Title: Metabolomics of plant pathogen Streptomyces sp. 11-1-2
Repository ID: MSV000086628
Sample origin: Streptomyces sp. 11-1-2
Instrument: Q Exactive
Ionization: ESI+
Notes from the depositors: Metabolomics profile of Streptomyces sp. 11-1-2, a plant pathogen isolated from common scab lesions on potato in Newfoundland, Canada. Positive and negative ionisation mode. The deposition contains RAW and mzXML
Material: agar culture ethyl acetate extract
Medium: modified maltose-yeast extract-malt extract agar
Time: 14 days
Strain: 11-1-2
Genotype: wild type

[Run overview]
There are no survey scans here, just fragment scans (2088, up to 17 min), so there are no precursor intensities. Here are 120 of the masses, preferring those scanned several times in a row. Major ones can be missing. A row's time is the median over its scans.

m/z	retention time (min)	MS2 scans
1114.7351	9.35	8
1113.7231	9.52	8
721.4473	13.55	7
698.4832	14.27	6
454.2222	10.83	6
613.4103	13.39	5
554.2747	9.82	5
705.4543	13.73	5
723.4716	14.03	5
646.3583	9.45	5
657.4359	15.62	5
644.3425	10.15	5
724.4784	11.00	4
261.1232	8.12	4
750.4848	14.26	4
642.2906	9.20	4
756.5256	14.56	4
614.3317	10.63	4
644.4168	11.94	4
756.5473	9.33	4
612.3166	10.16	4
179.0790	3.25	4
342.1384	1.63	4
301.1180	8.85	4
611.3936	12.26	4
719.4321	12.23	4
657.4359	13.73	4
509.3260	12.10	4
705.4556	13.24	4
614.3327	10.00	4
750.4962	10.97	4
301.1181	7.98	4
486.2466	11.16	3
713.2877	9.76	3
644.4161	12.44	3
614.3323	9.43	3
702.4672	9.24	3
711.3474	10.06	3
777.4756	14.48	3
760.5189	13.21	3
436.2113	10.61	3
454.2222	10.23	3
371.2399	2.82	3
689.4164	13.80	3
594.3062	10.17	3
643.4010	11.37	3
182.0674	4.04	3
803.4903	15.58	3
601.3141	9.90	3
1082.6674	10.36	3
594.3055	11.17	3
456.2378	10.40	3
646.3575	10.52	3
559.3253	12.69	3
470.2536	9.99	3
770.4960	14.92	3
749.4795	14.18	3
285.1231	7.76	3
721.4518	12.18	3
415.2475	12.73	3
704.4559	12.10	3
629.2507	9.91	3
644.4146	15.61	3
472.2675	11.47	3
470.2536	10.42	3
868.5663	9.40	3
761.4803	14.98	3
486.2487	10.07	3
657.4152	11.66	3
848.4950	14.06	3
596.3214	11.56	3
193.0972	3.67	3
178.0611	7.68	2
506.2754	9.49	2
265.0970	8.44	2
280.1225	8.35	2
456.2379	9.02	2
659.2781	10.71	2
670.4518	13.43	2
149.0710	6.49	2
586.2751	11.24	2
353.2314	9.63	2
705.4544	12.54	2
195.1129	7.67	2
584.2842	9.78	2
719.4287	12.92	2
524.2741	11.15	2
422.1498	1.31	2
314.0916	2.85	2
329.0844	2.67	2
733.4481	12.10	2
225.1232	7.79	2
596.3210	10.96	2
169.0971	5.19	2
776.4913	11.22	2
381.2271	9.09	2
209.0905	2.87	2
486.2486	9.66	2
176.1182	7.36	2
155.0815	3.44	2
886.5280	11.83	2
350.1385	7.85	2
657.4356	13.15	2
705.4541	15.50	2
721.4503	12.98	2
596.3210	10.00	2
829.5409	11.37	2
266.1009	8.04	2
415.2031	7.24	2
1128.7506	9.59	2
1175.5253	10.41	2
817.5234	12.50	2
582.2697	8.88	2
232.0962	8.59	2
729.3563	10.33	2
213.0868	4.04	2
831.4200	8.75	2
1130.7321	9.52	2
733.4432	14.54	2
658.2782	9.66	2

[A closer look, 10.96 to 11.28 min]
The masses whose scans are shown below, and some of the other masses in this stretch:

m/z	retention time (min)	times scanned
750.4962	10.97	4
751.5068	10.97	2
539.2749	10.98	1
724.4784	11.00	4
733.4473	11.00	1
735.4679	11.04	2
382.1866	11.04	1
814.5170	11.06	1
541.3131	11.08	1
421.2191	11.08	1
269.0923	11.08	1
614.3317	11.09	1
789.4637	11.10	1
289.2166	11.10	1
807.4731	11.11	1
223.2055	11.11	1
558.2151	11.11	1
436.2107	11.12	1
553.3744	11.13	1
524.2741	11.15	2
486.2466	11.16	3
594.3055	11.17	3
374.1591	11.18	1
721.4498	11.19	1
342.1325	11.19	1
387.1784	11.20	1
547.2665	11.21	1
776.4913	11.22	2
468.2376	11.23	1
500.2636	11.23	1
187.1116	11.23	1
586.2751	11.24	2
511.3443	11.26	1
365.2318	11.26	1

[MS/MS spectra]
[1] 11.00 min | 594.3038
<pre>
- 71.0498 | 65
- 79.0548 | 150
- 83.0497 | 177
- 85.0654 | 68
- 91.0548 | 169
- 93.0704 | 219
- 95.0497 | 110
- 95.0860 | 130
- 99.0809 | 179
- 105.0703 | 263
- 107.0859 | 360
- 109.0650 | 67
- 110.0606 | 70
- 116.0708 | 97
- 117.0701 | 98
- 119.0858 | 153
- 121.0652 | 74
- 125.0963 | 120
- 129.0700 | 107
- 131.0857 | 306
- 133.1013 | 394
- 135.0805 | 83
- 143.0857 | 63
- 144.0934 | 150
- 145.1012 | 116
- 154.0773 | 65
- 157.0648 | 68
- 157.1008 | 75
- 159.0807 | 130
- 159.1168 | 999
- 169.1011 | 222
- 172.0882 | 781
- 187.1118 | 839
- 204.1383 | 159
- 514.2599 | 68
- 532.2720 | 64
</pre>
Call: Ranked ion formulas (unconfirmed): C27H49NO11P+, score 0.58; C32H45NNaO8+, score 0.30. If right, neutral C27H48NO11P, [M+H]+. If C27H49NO11P+: assigned ions: 204.1383 C13H18NO+, 187.1118 C13H15O+, 169.1011 C13H13+, 159.1168 C12H15+, 159.0807 C11H11O+, 157.1008 C12H13+, 157.0648 C11H9O+, 145.1012 C11H13+, 143.0857 C11H11+, 135.0805 C9H11O+, 133.1013 C10H13+, 131.0857 C10H11+, 129.0700 C10H9+, 125.0963 C8H13O+, 121.0652 C8H9O+, 119.0858 C9H11+, 117.0701 C9H9+, 116.0708 C5H10NO2+, 110.0606 C6H8NO+, 109.0650 C7H9O+, 107.0859 C8H11+, 105.0703 C8H9+, 99.0809 C6H11O+, 95.0860 C7H11+, 95.0497 C6H7O+, 93.0704 C7H9+, 91.0548 C7H7+, 85.0654 C5H9O+, 83.0497 C5H7O+, 79.0548 C6H7+, 71.0498 C4H7O+.

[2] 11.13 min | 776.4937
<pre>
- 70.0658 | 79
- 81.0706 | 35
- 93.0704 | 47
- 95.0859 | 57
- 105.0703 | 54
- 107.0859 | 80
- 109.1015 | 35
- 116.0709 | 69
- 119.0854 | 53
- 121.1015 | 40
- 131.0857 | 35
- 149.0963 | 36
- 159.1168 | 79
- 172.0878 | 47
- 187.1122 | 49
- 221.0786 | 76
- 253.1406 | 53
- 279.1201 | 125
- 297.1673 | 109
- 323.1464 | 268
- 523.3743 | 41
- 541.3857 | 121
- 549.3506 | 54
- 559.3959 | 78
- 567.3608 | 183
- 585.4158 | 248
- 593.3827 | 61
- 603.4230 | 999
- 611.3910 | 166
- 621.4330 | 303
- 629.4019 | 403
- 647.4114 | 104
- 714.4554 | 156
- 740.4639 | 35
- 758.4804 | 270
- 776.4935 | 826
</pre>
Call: Small ions: 159.1168 C12H15+, 119.0854 C9H11+, 116.0709 C5H10NO2+, 107.0859 C8H11+, 105.0703 C8H9+, 95.0859 C7H11+.

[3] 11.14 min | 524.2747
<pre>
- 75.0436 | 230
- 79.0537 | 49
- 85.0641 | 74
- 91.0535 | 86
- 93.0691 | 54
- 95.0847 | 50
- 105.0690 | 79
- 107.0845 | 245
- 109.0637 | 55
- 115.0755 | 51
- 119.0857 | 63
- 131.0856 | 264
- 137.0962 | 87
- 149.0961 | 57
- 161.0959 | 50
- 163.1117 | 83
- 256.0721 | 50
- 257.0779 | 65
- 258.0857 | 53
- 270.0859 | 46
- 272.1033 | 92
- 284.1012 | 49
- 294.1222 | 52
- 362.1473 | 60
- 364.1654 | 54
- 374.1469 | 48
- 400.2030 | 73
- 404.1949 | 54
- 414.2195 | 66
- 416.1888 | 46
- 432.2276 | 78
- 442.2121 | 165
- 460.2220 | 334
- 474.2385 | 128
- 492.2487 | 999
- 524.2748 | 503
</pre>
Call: Mass differences fit CH4O to 492.2487. Small ions: 163.1117 C11H15O+, 149.0961 C10H13O+, 137.0962 C9H13O+, 131.0856 C10H11+, 119.0857 C9H11+, 115.0755 C6H11O2+.

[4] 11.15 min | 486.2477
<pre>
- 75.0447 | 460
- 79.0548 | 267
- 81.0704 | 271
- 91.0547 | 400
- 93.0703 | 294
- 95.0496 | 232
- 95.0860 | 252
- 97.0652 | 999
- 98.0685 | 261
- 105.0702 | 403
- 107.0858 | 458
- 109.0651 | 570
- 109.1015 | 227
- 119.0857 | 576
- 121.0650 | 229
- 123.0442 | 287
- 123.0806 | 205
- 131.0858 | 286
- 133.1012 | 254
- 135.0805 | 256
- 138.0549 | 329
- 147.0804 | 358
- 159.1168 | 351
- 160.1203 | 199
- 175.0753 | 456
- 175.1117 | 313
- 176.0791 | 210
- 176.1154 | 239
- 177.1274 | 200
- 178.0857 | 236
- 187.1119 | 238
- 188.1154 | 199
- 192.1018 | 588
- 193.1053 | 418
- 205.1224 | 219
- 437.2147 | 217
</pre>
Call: Best ion formula, uncertain: C27H36NO7+. This ion alone may not settle the call.
Fragment ions: m/z 205.1224 C13H17O2+ | m/z 192.1018 C11H14NO2+ | m/z 187.1119 C13H15O+ | m/z 178.0857 C10H12NO2+ | m/z 177.1274 C12H17O+ | m/z 175.1117 C12H15O+ | m/z 175.0753 C11H11O2+ | m/z 159.1168 C12H15+ | m/z 147.0804 C10H11O+ | m/z 138.0549 C7H8NO2+ | m/z 135.0805 C9H11O+ | m/z 133.1012 C10H13+ | m/z 131.0858 C10H11+ | m/z 123.0806 C8H11O+ | m/z 123.0442 C7H7O2+ | m/z 121.0650 C8H9O+ | m/z 119.0857 C9H11+ | m/z 109.1015 C8H13+ | m/z 109.0651 C7H9O+ | m/z 107.0858 C8H11+ | m/z 105.0702 C8H9+ | m/z 97.0652 C6H9O+ | m/z 95.0860 C7H11+ | m/z 95.0496 C6H7O+ | m/z 93.0703 C7H9+ | m/z 91.0547 C7H7+ | m/z 81.0704 C6H9+ | m/z 79.0548 C6H7+ | m/z 75.0447 C3H7O2+

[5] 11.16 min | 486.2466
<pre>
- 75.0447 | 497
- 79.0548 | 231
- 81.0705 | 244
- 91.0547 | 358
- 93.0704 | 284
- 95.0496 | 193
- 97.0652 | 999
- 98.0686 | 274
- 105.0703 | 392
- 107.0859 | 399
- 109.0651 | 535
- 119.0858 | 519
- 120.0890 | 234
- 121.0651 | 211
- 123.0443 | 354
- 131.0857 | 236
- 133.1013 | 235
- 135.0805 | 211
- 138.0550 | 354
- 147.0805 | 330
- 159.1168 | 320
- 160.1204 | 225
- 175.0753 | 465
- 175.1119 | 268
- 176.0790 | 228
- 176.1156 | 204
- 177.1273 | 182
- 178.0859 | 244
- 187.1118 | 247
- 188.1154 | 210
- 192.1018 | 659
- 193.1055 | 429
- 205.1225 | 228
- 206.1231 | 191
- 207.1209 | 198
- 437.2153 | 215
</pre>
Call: Small ions: 159.1168 C12H15+, 138.0550 C7H8NO2+, 135.0805 C9H11O+, 133.1013 C10H13+, 131.0857 C10H11+, 123.0443 C7H7O2+, 121.0651 C8H9O+, 119.0858 C9H11+, 109.0651 C7H9O+, 107.0859 C8H11+, 105.0703 C8H9+, 97.0652 C6H9O+, 95.0496 C6H7O+, 93.0704 C7H9+, 91.0547 C7H7+, 81.0705 C6H9+, 79.0548 C6H7+, 75.0447 C3H7O2+.

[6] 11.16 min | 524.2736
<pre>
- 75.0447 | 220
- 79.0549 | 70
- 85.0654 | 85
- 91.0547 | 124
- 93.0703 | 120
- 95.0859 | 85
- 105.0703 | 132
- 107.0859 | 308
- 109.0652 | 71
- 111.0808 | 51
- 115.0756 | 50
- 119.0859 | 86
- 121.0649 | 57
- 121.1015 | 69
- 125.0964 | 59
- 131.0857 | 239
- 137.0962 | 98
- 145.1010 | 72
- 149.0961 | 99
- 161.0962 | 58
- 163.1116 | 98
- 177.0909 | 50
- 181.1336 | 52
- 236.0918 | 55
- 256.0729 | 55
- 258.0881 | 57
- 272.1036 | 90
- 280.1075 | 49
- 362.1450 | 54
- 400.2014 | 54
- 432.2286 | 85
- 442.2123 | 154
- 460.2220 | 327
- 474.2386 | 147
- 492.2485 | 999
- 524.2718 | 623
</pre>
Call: Mass differences fit CH4O to 492.2485. Small ions: 163.1116 C11H15O+, 149.0961 C10H13O+, 145.1010 C11H13+, 137.0962 C9H13O+, 131.0857 C10H11+, 125.0964 C8H13O+, 121.1015 C9H13+, 121.0649 C8H9O+, 119.0859 C9H11+, 115.0756 C6H11O2+, 111.0808 C7H11O+, 109.0652 C7H9O+, 107.0859 C8H11+, 105.0703 C8H9+, 95.0859 C7H11+, 93.0703 C7H9+, 91.0547 C7H7+, 85.0654 C5H9O+, 79.0549 C6H7+, 75.0447 C3H7O2+.

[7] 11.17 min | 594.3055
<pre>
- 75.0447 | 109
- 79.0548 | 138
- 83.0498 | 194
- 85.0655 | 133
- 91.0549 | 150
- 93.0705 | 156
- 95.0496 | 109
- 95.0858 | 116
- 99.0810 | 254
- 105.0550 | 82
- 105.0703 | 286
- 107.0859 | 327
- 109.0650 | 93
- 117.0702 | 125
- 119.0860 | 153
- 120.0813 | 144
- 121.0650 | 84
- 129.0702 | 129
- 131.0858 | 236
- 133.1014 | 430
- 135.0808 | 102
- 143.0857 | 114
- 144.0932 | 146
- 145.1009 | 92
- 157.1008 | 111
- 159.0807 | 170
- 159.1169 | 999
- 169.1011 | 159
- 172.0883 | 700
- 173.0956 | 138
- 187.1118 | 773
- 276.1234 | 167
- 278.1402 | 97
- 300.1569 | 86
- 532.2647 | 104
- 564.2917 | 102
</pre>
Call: Ranked ion formulas (unconfirmed): C34H44NO8+, score 0.66. If right, neutral C34H43NO8, [M+H]+. If C34H44NO8+: peaks explained: 278.1402 C15H20NO4+, 276.1234 C15H18NO4+, 187.1118 C13H15O+, 173.0956 C12H13O+, 169.1011 C13H13+, 159.1169 C12H15+, 159.0807 C11H11O+, 157.1008 C12H13+, 145.1009 C11H13+, 143.0857 C11H11+, 135.0808 C9H11O+, 133.1014 C10H13+, 131.0858 C10H11+, 129.0702 C10H9+, 121.0650 C8H9O+, 120.0813 C8H10N+, 119.0860 C9H11+, 117.0702 C9H9+, 109.0650 C7H9O+, 107.0859 C8H11+, 105.0703 C8H9+, 105.0550 C4H9O3+, 99.0810 C6H11O+, 95.0858 C7H11+, 95.0496 C6H7O+, 93.0705 C7H9+, 91.0549 C7H7+, 85.0655 C5H9O+, 83.0498 C5H7O+, 79.0548 C6H7+, 75.0447 C3H7O2+.

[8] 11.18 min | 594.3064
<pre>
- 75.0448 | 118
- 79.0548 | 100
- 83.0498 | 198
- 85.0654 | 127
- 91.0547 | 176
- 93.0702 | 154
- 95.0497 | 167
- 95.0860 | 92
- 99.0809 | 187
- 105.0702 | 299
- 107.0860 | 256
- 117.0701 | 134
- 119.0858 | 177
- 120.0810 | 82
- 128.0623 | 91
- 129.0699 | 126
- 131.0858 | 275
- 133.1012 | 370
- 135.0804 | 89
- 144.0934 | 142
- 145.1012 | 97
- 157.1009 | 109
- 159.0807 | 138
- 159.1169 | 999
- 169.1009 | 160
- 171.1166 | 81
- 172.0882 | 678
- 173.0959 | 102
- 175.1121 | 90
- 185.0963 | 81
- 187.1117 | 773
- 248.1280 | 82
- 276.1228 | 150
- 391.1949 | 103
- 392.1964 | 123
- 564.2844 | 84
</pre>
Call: Ranked ion formulas (unconfirmed): C34H44NO8+, score 0.70. If right, neutral C34H43NO8, [M+H]+. If C34H44NO8+: assigned product ions: 276.1228 C15H18NO4+, 248.1280 C14H18NO3+, 187.1117 C13H15O+, 185.0963 C13H13O+, 175.1121 C12H15O+, 173.0959 C12H13O+, 171.1166 C13H15+, 169.1009 C13H13+, 159.1169 C12H15+, 159.0807 C11H11O+, 157.1009 C12H13+, 145.1012 C11H13+, 135.0804 C9H11O+, 133.1012 C10H13+, 131.0858 C10H11+, 129.0699 C10H9+, 120.0810 C8H10N+, 119.0858 C9H11+, 117.0701 C9H9+, 107.0860 C8H11+, 105.0702 C8H9+, 99.0809 C6H11O+, 95.0860 C7H11+, 95.0497 C6H7O+, 93.0702 C7H9+, 91.0547 C7H7+, 85.0654 C5H9O+, 83.0498 C5H7O+, 79.0548 C6H7+, 75.0448 C3H7O2+.

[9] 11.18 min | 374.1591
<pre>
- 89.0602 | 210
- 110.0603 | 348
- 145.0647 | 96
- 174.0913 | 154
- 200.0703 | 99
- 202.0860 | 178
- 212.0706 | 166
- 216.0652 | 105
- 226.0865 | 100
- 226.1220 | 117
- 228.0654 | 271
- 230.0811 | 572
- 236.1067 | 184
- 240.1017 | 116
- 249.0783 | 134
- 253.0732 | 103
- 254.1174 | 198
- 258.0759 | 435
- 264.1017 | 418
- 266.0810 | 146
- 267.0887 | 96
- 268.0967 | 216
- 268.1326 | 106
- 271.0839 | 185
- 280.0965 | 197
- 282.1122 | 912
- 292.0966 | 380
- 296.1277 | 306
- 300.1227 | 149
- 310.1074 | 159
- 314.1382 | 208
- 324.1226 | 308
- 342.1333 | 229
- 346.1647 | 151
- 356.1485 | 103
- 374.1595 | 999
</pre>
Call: C20H24NO6+; most likely C20H23NO6 as [M+H]+. No structure assigned.
Fragment ions: m/z 374.1595 C20H24NO6+ (precursor) | m/z 346.1647 C19H24NO5+ (CO lost) | m/z 342.1333 C19H20NO5+ (CH4O lost) | m/z 324.1226 C19H18NO4+ | m/z 310.1074 C18H16NO4+ | m/z 300.1227 C17H18NO4+ (C3H6O2 lost) | m/z 292.0966 C18H14NO3+ | m/z 282.1122 C17H16NO3+ (C3H8O3 lost) | m/z 280.0965 C17H14NO3+ | m/z 271.0839 C15H13NO4+• | m/z 268.0967 C16H14NO3+ (C4H10O3 lost) | m/z 267.0887 C16H13NO3+• | m/z 264.1017 C17H14NO2+ | m/z 258.0759 C14H12NO4+ (C6H12O2 lost) | m/z 254.1174 C16H16NO2+ (C4H8O4 lost) | m/z 253.0732 C15H11NO3+• | m/z 240.1017 C15H14NO2+ (C5H10O4 lost) | m/z 236.1067 C16H14NO+ (C4H10O5 lost) | m/z 230.0811 C13H12NO3+ (C7H12O3 lost) | m/z 228.0654 C13H10NO3+ (C7H14O3 lost) | m/z 226.0865 C14H12NO2+ (C6H12O4 lost) | m/z 216.0652 C12H10NO3+ (C8H14O3 lost) | m/z 212.0706 C13H10NO2+ (C7H14O4 lost) | m/z 202.0860 C12H12NO2+ (C8H12O4 lost) | m/z 200.0703 C12H10NO2+ (C8H14O4 lost) | m/z 174.0913 C11H12NO+ | m/z 145.0647 C10H9O+ | m/z 110.0603 C6H8NO+ | m/z 89.0602 C4H9O2+

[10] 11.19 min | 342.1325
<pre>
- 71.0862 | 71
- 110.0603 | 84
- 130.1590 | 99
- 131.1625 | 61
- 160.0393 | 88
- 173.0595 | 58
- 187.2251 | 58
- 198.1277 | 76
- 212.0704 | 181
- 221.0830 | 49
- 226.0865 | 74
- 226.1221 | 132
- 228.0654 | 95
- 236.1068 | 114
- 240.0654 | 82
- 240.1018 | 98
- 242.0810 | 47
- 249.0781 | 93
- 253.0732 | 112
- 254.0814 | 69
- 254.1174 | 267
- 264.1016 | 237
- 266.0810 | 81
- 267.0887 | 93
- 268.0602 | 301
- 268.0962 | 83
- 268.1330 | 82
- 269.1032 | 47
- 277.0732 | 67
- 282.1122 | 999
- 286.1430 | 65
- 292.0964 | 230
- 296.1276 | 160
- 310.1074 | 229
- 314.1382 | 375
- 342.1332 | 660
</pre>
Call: Best ion formula, uncertain: C19H20NO5+.
Fragment ions: m/z 342.1332 C19H20NO5+ (precursor) | m/z 314.1382 C18H20NO4+ (CO lost) | m/z 310.1074 C18H16NO4+ (CH4O lost) | m/z 282.1122 C17H16NO3+ (C2H4O2 lost) | m/z 268.1330 C17H18NO2+ (C2H2O3 lost) | m/z 268.0602 C15H10NO4+ (C4H10O lost) | m/z 266.0810 C16H12NO3+ (C3H8O2 lost) | m/z 264.1016 C17H14NO2+ (C2H6O3 lost) | m/z 254.1174 C16H16NO2+ (C3H4O3 lost) | m/z 254.0814 C15H12NO3+ (C4H8O2 lost) | m/z 253.0732 C15H11NO3+• | m/z 242.0810 C14H12NO3+ (C5H8O2 lost) | m/z 240.1018 C15H14NO2+ (C4H6O3 lost) | m/z 240.0654 C14H10NO3+ (C5H10O2 lost) | m/z 236.1068 C16H14NO+ (C3H6O4 lost) | m/z 228.0654 C13H10NO3+ (C6H10O2 lost) | m/z 226.1221 C15H16NO+ (C4H4O4 lost) | m/z 226.0865 C14H12NO2+ (C5H8O3 lost) | m/z 212.0704 C13H10NO2+ (C6H10O3 lost) | m/z 198.1277 C14H16N+ (C5H4O5 lost) | m/z 173.0595 C11H9O2+ (C8H11NO3 lost) | m/z 160.0393 C9H6NO2+ (C10H14O3 lost) | m/z 110.0603 C6H8NO+ | m/z 71.0862 C5H11+

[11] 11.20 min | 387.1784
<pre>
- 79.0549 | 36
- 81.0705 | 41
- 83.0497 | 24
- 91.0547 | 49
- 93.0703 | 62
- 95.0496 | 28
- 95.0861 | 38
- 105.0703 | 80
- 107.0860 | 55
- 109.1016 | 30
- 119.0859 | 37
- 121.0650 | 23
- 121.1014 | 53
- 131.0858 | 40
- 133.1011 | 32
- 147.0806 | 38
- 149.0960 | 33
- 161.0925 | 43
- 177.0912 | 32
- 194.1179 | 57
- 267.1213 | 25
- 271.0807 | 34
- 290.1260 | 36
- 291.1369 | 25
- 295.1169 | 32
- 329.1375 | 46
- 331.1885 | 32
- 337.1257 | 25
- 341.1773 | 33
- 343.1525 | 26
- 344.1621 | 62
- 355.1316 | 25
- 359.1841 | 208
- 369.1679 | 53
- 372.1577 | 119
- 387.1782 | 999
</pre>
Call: Mass differences fit H2O to 369.1679, CO to 359.1841. Small ions: 161.0925 C6H13N2O3+, 149.0960 C10H13O+, 133.1011 C10H13+, 131.0858 C10H11+, 121.1014 C9H13+, 121.0650 C8H9O+, 119.0859 C9H11+, 109.1016 C8H13+, 107.0860 C8H11+, 105.0703 C8H9+, 95.0861 C7H11+, 95.0496 C6H7O+, 93.0703 C7H9+, 91.0547 C7H7+, 83.0497 C5H7O+, 81.0705 C6H9+, 79.0549 C6H7+.

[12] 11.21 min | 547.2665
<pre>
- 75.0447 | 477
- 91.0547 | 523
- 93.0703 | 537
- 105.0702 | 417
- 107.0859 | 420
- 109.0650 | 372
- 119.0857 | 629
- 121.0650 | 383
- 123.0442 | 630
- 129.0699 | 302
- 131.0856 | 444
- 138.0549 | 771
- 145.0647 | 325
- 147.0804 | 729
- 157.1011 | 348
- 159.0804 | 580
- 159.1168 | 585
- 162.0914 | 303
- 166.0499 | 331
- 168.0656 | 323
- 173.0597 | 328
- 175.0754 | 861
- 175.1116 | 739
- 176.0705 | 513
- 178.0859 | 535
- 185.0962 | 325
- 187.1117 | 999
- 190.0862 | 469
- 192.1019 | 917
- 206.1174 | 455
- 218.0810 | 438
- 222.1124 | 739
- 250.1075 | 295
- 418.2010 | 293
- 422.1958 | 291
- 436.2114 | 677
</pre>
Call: Small ions: 168.0656 C8H10NO3+, 159.1168 C12H15+, 159.0804 C11H11O+, 157.1011 C12H13+, 147.0804 C10H11O+, 145.0647 C10H9O+, 138.0549 C7H8NO2+, 131.0856 C10H11+, 129.0699 C10H9+, 123.0442 C7H7O2+, 121.0650 C8H9O+, 119.0857 C9H11+, 109.0650 C7H9O+, 107.0859 C8H11+, 105.0702 C8H9+, 93.0703 C7H9+, 91.0547 C7H7+, 75.0447 C3H7O2+.

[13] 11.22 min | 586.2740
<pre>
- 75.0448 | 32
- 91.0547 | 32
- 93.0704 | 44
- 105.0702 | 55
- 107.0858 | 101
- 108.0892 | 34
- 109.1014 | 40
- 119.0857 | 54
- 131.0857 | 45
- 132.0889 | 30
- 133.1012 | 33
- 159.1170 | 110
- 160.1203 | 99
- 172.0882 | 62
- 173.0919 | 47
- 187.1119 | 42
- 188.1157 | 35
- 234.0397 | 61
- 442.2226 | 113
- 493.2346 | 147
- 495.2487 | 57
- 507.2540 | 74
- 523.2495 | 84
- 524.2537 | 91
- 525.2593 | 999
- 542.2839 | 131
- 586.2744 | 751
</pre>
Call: Formula only (level 4): ion C28H41N3NaO9+; adduct uncertain.
Fragment ions: m/z 586.2744 C28H41N3NaO9+ (precursor) | m/z 542.2839 C27H41N3NaO7+ (CO2 lost) | m/z 525.2593 C27H38N2NaO7+ (CH3NO2 lost) | m/z 493.2346 C28H33N2O6+ | m/z 442.2226 C25H32NO6+ (C3H9N2NaO3 lost) | m/z 234.0397 C11H8NO5+ | m/z 187.1119 C13H15O+ | m/z 173.0919 C7H13N2O3+ | m/z 172.0882 C10H10N3+ | m/z 159.1170 C12H15+ | m/z 131.0857 C10H11+ | m/z 119.0857 C9H11+ | m/z 107.0858 C8H11+ | m/z 105.0702 C8H9+ | m/z 93.0704 C7H9+

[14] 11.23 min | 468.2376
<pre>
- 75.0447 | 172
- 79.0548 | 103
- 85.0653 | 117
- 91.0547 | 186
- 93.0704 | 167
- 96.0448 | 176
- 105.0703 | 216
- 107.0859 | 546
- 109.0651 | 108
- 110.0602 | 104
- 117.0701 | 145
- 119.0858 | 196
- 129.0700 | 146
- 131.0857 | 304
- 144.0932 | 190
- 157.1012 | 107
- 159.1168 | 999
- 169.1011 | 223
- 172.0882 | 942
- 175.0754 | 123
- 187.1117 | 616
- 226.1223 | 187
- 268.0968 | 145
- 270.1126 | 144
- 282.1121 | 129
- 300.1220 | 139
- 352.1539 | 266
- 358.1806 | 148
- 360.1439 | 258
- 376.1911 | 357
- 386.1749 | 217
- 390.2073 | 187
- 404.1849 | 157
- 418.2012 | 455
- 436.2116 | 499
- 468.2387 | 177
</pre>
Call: Ion formula C27H34NO6+; adduct and structure open.
Fragment ions: m/z 468.2387 C27H34NO6+ (precursor) | m/z 436.2116 C26H30NO5+ (CH4O lost) | m/z 418.2012 C26H28NO4+ | m/z 390.2073 C25H28NO3+ (C2H6O3 lost) | m/z 386.1749 C25H24NO3+ | m/z 376.1911 C24H26NO3+ (C3H8O3 lost) | m/z 360.1439 C19H22NO6+ (C8H12 lost) | m/z 358.1806 C24H24NO2+ | m/z 352.1539 C21H22NO4+ (C6H12O2 lost) | m/z 282.1121 C17H16NO3+ (C10H18O3 lost) | m/z 270.1126 C16H16NO3+ (C11H18O3 lost) | m/z 268.0968 C16H14NO3+ | m/z 226.1223 C15H16NO+ | m/z 187.1117 C13H15O+ | m/z 175.0754 C11H11O2+ | m/z 172.0882 C12H12O+• | m/z 169.1011 C13H13+ | m/z 159.1168 C12H15+ | m/z 157.1012 C12H13+ | m/z 144.0932 C11H12+• | m/z 131.0857 C10H11+ | m/z 129.0700 C10H9+ | m/z 119.0858 C9H11+ | m/z 117.0701 C9H9+ | m/z 110.0602 C6H8NO+ | m/z 109.0651 C7H9O+ | m/z 107.0859 C8H11+ | m/z 105.0703 C8H9+ | m/z 96.0448 C5H6NO+ | m/z 93.0704 C7H9+ | m/z 91.0547 C7H7+ | m/z 85.0653 C5H9O+ | m/z 79.0548 C6H7+ | m/z 75.0447 C3H7O2+
Possible structures for C27H37NO8 [M+H-2H2O]+ (probability): COC1CCC=C(C)C(=O)NC2=CC(=O)C(=O)C(=C2O)C2OC(C(C)C=C(C)C1O)C(OC)CC2C: 0.16 | not listed: 0.84

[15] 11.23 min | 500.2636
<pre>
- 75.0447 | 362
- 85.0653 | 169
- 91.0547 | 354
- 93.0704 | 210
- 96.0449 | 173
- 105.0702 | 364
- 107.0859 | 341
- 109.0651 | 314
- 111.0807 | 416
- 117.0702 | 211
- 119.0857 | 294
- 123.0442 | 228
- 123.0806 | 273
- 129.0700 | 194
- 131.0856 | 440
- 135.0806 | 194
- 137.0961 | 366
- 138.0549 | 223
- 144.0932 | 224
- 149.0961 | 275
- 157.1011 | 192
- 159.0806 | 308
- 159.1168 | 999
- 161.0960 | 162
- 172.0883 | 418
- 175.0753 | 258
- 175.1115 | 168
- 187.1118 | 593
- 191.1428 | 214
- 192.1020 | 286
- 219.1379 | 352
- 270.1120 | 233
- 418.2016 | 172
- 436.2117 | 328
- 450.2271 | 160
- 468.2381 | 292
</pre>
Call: Ion formula C28H38NO7+; adduct and structure open.
Fragment ions: m/z 468.2381 C27H34NO6+ (CH4O lost) | m/z 450.2271 C27H32NO5+ | m/z 436.2117 C26H30NO5+ | m/z 418.2016 C26H28NO4+ | m/z 219.1379 C14H19O2+ | m/z 192.1020 C11H14NO2+ | m/z 191.1428 C13H19O+ | m/z 187.1118 C13H15O+ | m/z 175.1115 C12H15O+ | m/z 175.0753 C11H11O2+ | m/z 172.0883 C12H12O+• | m/z 161.0960 C11H13O+ | m/z 159.1168 C12H15+ | m/z 159.0806 C11H11O+ | m/z 157.1011 C12H13+ | m/z 149.0961 C10H13O+ | m/z 144.0932 C11H12+• | m/z 138.0549 C7H8NO2+ | m/z 137.0961 C9H13O+ | m/z 135.0806 C9H11O+ | m/z 131.0856 C10H11+ | m/z 129.0700 C10H9+ | m/z 123.0806 C8H11O+ | m/z 123.0442 C7H7O2+ | m/z 119.0857 C9H11+ | m/z 117.0702 C9H9+ | m/z 111.0807 C7H11O+ | m/z 109.0651 C7H9O+ | m/z 107.0859 C8H11+ | m/z 105.0702 C8H9+ | m/z 96.0449 C5H6NO+ | m/z 93.0704 C7H9+ | m/z 91.0547 C7H7+ | m/z 85.0653 C5H9O+ | m/z 75.0447 C3H7O2+

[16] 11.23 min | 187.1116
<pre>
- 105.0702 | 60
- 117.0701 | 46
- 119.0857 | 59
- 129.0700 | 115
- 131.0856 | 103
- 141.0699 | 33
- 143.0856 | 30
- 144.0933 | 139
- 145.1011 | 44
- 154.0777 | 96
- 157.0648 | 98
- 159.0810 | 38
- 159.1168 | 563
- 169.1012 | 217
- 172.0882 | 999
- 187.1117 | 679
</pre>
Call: Ion formula C13H15O+; adduct and structure open.
Fragment ions: m/z 187.1117 C13H15O+ (precursor) | m/z 172.0882 C12H12O+• | m/z 169.1012 C13H13+ (H2O lost) | m/z 159.1168 C12H15+ (CO lost) | m/z 157.0648 C11H9O+ (C2H6 lost) | m/z 145.1011 C11H13+ (C2H2O lost) | m/z 144.0933 C11H12+• | m/z 131.0856 C10H11+ (C3H4O lost) | m/z 129.0700 C10H9+ (C3H6O lost) | m/z 119.0857 C9H11+ (C4H4O lost) | m/z 117.0701 C9H9+ (C4H6O lost) | m/z 105.0702 C8H9+ (C5H6O lost)

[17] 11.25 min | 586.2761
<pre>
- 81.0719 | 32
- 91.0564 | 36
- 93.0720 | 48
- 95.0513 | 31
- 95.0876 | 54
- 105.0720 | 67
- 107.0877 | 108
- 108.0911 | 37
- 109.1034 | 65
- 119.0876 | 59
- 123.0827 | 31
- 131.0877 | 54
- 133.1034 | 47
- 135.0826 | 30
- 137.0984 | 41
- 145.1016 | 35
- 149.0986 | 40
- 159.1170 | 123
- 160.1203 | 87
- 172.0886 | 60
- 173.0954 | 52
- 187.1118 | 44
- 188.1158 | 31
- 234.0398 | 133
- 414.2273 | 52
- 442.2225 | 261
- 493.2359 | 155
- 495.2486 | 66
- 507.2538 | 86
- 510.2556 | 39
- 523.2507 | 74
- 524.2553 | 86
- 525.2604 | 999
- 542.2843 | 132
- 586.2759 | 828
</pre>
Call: Small ions: 159.1170 C12H15+. Ranked ion formulas (unconfirmed): C30H40N3O9+, score 0.13.

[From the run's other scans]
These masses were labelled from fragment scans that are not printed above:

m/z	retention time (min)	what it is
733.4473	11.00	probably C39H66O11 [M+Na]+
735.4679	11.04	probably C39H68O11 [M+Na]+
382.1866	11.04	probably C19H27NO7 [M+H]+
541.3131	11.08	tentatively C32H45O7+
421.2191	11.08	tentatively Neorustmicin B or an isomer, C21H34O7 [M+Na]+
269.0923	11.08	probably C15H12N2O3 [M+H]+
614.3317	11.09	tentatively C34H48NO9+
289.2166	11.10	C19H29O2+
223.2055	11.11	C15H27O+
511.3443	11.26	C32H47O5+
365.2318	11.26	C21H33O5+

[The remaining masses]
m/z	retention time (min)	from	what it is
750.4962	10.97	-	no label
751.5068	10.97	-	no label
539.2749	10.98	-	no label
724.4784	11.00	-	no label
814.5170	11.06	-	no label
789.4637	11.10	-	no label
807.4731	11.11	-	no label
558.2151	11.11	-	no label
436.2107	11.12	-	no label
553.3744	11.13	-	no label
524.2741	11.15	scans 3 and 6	no label
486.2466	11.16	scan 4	tentatively C27H36NO7+
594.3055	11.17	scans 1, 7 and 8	no label
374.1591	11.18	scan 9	probably C20H23NO6 [M+H]+
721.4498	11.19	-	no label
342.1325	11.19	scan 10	tentatively C19H20NO5+
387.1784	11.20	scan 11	no label
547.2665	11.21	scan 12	no label
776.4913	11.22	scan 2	no label
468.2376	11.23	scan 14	C27H34NO6+
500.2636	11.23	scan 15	C28H38NO7+
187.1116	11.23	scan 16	C13H15O+
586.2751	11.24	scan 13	C28H41N3NaO9+